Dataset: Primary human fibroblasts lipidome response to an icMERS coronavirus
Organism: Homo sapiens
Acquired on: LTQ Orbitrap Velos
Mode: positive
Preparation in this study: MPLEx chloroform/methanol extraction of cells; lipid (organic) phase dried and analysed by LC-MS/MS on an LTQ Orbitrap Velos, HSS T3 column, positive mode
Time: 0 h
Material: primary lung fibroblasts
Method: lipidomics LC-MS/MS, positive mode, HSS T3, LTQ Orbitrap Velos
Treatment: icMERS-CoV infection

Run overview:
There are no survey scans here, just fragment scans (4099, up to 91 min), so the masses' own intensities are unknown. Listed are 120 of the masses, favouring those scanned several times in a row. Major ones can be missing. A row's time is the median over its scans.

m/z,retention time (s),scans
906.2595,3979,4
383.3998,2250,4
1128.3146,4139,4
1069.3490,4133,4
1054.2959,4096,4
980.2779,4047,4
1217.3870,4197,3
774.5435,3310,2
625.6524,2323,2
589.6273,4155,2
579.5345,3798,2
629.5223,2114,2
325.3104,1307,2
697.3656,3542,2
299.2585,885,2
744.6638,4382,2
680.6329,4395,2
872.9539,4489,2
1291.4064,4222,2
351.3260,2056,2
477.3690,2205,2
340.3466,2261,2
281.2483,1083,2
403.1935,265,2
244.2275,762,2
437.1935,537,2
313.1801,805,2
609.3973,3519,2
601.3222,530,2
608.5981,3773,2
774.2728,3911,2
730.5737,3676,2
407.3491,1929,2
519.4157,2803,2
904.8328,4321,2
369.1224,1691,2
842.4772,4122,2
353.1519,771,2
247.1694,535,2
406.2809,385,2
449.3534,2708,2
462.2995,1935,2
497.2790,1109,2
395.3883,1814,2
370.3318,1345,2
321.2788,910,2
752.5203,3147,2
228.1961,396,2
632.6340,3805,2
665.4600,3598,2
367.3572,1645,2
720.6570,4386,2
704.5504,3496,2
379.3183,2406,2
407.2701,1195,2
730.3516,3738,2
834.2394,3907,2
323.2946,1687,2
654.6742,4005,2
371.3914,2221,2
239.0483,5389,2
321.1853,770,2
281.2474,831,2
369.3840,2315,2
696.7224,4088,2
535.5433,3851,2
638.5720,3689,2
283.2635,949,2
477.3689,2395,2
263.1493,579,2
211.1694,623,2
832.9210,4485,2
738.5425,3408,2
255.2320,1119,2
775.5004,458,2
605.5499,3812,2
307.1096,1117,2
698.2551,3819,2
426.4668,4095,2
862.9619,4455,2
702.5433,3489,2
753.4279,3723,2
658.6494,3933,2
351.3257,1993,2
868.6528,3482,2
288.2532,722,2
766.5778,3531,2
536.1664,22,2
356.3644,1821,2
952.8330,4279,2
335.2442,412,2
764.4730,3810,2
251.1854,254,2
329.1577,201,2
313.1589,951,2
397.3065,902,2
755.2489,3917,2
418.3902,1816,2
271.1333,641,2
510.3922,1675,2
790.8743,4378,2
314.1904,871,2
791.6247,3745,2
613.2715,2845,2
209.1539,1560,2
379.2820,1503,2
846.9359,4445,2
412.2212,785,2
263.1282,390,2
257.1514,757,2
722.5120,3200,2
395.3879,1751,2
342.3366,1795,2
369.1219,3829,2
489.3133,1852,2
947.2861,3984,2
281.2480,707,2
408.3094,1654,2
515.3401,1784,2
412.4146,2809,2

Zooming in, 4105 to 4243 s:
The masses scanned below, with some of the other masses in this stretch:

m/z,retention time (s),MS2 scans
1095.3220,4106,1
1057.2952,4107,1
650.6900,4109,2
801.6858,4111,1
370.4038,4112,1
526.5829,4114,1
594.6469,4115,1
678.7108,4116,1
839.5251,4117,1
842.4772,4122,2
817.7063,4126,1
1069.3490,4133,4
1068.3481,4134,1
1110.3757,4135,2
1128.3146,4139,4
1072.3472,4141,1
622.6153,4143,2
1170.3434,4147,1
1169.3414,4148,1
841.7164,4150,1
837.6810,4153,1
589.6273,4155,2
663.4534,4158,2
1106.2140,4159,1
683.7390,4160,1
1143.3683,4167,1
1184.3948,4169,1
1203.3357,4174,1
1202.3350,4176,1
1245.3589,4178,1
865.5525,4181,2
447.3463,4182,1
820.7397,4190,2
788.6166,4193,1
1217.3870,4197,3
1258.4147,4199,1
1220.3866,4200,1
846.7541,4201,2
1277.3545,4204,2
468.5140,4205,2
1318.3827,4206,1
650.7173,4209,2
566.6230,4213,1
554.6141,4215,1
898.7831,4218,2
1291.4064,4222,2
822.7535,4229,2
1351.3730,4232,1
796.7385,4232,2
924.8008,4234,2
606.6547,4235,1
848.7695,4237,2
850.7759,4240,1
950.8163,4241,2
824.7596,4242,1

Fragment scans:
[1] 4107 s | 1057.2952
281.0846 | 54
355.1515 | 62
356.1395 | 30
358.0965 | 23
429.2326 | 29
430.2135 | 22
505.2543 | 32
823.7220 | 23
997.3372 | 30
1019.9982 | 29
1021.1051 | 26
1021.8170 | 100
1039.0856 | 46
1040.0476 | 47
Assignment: Likely siloxane background ion. This scan alone may not settle the call. (p = 0.93)

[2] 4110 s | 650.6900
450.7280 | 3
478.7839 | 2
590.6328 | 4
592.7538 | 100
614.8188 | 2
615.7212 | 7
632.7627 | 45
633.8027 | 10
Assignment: Likely inorganic or metal-containing ion. (p = 0.65)

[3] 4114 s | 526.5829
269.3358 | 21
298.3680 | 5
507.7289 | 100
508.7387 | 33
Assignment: Likely inorganic or metal-containing ion. (p = 0.65)

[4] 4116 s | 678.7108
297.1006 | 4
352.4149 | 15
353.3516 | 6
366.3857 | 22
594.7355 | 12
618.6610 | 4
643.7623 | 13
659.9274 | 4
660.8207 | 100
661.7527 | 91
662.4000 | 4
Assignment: Likely inorganic or metal-containing ion. (p = 0.65)

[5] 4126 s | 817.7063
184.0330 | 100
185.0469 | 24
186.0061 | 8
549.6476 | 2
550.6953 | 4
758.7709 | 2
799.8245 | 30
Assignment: Best ion formula, uncertain: C47H96N2O6P+. What was isolated is the M+2 isotope of that ion.

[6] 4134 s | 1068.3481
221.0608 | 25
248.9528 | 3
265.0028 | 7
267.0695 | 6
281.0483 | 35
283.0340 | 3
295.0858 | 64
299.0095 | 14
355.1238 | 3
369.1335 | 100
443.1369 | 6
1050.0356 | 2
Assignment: Likely siloxane background ion. This scan alone may not settle the call. (p = 0.93)

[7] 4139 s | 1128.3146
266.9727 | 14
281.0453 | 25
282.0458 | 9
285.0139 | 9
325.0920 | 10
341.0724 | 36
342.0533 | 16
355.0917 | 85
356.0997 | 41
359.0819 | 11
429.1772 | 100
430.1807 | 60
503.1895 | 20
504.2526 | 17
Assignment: Likely siloxane background ion. This scan alone may not settle the call. (p = 0.93)

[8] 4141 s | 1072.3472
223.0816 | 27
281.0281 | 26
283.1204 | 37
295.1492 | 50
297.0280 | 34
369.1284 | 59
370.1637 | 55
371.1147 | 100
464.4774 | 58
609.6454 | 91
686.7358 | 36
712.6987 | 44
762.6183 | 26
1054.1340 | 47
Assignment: Likely siloxane background ion. This scan alone may not settle the call. (p = 0.93)

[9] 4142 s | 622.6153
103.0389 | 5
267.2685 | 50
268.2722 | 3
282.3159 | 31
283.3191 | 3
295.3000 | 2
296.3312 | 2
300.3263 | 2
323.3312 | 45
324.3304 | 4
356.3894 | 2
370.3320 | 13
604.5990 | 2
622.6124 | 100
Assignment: A weak lead: Cer 40:1;O2, C40H79NO3, [M+H]+. This scan alone may not settle the call. (p = 0.54).
Fragment ions: 622.6124: precursor; 370.3320: C22H44NO3+; 323.3312: C22H43O+; 300.3263: C19H42NO+; 295.3000: C20H39O+; 282.3159: C19H40N+; 267.2685: C18H35O+; 103.0389: C4H7O3+

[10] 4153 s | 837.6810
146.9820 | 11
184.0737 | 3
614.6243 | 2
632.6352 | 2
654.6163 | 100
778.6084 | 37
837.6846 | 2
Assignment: Probably SM 42:1;O2, C47H95N2O6P, as [M+Na]+. (p = 0.83).
Fragment ions: 837.6846: precursor; 778.6084: C44H86NNaO6P+ loss of C3H9N; 146.9820: C2H5NaO4P+

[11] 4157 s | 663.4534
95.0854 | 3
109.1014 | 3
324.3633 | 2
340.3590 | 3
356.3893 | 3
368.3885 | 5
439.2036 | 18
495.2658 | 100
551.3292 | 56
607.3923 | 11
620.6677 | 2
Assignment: Neutral formula C42H63O4P ([M+H]+); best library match Tris(2,4-di-tert-butylphenyl)phosphate, SMILES c1cc(OP(=O)(Oc2ccc(C(C)(C)C)cc2C(C)(C)C)Oc2ccc(C(C)(C)C)cc2C(C)(C)C)c(C(C)(C)C)cc1C(C)(C)C. Class: Organic phosphoric acids and derivatives.
Fragment ions: 607.3923: C38H56O4P+ loss of C4H8; 551.3292: C34H48O4P+; 495.2658: C30H40O4P+; 439.2036: C26H32O4P+

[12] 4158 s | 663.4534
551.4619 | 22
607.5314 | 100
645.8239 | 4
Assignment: The ion is C42H64O4P+. This scan alone may not settle the call. Some main peaks are unassigned, so the spectrum may be mixed.

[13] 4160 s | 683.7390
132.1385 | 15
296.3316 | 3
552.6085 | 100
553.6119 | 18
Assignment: Likely inorganic or metal-containing ion. (p = 0.80)

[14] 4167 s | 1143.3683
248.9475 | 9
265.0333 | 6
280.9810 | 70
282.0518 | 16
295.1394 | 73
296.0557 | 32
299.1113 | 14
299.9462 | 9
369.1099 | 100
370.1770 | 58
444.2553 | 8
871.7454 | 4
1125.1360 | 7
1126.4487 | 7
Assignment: Likely siloxane background ion. This scan alone may not settle the call. (p = 0.93)

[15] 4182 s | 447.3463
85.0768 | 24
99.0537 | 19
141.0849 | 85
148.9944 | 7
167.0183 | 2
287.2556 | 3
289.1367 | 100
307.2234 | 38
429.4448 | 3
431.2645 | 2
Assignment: Best ion formula, uncertain: C28H47O4+. This scan alone may not settle the call. Some main peaks are unassigned, so the spectrum may be mixed.

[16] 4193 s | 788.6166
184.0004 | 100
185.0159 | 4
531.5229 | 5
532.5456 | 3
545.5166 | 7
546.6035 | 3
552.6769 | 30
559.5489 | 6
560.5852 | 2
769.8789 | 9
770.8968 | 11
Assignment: Likely formula C44H86NO8P ([M+H]+, ion C44H87NO8P+). (p = 0.76). Class: Glycerophospholipids.
Fragment ions: 184.0004: C3H7NO6P+

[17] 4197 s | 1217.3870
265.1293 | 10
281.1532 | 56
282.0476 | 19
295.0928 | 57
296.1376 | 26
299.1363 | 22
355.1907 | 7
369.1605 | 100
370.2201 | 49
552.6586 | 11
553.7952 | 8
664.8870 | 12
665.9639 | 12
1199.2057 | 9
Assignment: Likely siloxane background ion. This scan alone may not settle the call. (p = 0.93)

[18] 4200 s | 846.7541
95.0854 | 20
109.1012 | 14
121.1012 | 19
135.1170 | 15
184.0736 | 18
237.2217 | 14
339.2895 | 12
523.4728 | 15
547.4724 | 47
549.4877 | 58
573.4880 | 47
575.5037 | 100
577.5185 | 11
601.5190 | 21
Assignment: Level 3: TG 50:3 | C53H96O6 | [M+NH4]+.
Fragment ions: 601.5190: C39H69O4+; 577.5185: C37H69O4+; 575.5037: C37H67O4+; 573.4880: C37H65O4+; 549.4877: C35H65O4+; 547.4724: C35H63O4+; 523.4728: C33H63O4+; 339.2895: C21H39O3+; 237.2217: C16H29O+; 135.1170: C10H15+; 121.1012: C9H13+; 109.1012: C8H13+; 95.0854: C7H11+

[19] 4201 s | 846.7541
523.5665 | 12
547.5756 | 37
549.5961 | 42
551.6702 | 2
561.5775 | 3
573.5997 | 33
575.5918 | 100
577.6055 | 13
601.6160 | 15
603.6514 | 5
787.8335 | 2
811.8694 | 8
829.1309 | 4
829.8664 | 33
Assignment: Best ion formula, uncertain: C53H100NO6+.

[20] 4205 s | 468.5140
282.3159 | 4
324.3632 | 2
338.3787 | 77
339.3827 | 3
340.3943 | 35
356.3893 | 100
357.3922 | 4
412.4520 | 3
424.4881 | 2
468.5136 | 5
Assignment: Best ion formula, uncertain: C31H66NO+. (p = 0.52).
Fragment ions: 468.5136: precursor; 356.3893: C23H50NO+; 340.3943: C23H50N+; 338.3787: C23H48N+

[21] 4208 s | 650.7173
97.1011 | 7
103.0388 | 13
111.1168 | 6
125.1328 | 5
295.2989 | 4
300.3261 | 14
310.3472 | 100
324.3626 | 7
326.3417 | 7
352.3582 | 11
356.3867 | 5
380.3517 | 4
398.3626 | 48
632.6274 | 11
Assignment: Likely inorganic or metal-containing ion. This scan alone may not settle the call. (p = 0.77)

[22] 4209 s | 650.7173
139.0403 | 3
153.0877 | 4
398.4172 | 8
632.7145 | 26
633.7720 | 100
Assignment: Likely inorganic or metal-containing ion. This scan alone may not settle the call. (p = 0.77)

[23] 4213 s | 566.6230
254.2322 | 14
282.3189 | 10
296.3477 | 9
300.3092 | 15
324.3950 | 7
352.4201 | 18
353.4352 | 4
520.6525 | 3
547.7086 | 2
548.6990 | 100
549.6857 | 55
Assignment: The ion is C38H80NO+. This scan alone may not settle the call.

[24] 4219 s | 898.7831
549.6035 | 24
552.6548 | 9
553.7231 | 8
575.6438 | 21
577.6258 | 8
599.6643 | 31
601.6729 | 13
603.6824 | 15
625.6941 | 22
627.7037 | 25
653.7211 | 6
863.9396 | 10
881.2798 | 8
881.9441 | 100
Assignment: Best ion formula, uncertain: C57H104NO6+. This scan alone may not settle the call.

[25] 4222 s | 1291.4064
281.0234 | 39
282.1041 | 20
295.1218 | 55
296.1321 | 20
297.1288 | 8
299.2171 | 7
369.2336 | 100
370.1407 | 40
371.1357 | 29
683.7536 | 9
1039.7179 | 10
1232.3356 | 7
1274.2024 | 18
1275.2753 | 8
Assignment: Likely siloxane background ion. This scan alone may not settle the call. (p = 0.93)

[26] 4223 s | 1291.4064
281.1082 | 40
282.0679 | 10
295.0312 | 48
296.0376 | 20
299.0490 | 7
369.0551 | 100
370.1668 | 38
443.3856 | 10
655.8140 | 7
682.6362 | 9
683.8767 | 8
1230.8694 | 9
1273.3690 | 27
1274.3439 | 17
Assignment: Likely siloxane background ion. This scan alone may not settle the call. (p = 0.93)

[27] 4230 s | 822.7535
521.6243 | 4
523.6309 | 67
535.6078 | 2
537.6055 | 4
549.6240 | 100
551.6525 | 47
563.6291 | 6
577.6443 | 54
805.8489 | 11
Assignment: Best ion formula, uncertain: C51H100NO6+.

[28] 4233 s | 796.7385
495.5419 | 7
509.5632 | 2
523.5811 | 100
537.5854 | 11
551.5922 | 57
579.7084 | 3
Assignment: Best ion formula, uncertain: C49H98NO6+.
Fragment ions: 523.5811: C36H75O+

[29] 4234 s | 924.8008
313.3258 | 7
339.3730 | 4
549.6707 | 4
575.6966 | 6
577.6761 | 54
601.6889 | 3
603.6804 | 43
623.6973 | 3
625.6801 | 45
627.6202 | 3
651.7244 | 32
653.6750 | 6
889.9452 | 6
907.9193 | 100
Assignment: Best ion formula, uncertain: C59H106NO6+.

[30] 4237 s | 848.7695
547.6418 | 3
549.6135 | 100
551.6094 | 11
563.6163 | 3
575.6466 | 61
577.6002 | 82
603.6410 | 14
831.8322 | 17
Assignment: The ion is C53H102NO6+. This scan alone may not settle the call.

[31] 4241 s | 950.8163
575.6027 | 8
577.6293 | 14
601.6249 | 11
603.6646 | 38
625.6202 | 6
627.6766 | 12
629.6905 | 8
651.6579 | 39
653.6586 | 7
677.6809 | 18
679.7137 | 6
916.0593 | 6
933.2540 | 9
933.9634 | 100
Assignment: Best ion formula, uncertain: C61H108NO6+.

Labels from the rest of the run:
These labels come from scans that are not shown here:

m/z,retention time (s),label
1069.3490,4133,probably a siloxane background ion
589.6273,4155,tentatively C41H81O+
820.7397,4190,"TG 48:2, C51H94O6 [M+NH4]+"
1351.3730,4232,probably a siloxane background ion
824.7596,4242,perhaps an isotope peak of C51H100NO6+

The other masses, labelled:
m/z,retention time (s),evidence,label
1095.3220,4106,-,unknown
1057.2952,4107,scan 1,probably a siloxane background ion
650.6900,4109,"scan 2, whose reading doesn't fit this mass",unknown
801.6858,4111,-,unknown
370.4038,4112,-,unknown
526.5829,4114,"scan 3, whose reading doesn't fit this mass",unknown
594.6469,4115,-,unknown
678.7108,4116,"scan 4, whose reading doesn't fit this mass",unknown
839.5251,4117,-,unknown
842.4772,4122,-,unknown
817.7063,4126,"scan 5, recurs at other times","perhaps an isotope peak of C47H96N2O6P+ (perhaps background, or a peak's tail)"
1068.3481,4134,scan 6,probably a siloxane background ion
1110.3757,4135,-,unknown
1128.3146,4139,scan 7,probably a siloxane background ion
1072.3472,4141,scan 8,probably a siloxane background ion
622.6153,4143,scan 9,"tentatively Cer 40:1;O2, C40H79NO3 [M+H]+"
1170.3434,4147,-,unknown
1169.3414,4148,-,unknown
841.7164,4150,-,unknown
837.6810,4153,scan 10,"likely SM 42:1;O2, C47H95N2O6P [M+Na]+"
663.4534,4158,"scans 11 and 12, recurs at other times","putatively Tris(2,4-di-tert-butylphenyl)phosphate, C42H63O4P [M+H]+, usually a lab contaminant (perhaps background, or a peak's tail)"
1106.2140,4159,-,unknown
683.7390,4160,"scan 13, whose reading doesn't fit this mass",unknown
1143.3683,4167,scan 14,probably a siloxane background ion
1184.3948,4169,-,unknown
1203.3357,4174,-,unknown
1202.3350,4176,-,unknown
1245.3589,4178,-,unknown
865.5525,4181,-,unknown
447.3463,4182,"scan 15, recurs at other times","tentatively C28H47O4+ (the spectrum may be mixed) (perhaps background, or a peak's tail)"
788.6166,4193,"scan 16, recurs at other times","probably C44H86NO8P [M+H]+ (perhaps background, or a peak's tail)"
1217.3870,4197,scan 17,probably a siloxane background ion
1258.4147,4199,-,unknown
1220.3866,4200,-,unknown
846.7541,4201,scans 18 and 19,"TG 50:3, C53H96O6 [M+NH4]+"
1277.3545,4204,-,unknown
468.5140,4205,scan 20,tentatively C31H66NO+
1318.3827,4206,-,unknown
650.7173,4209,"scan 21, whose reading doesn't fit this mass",unknown
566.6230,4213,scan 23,probably C38H80NO+
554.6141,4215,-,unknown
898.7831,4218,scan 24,tentatively C57H104NO6+
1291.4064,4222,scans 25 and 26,probably a siloxane background ion
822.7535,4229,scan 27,tentatively C51H100NO6+
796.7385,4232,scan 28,tentatively C49H98NO6+
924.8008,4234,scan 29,tentatively C59H106NO6+
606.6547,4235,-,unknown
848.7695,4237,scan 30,probably C53H102NO6+
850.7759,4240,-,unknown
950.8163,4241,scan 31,tentatively C61H108NO6+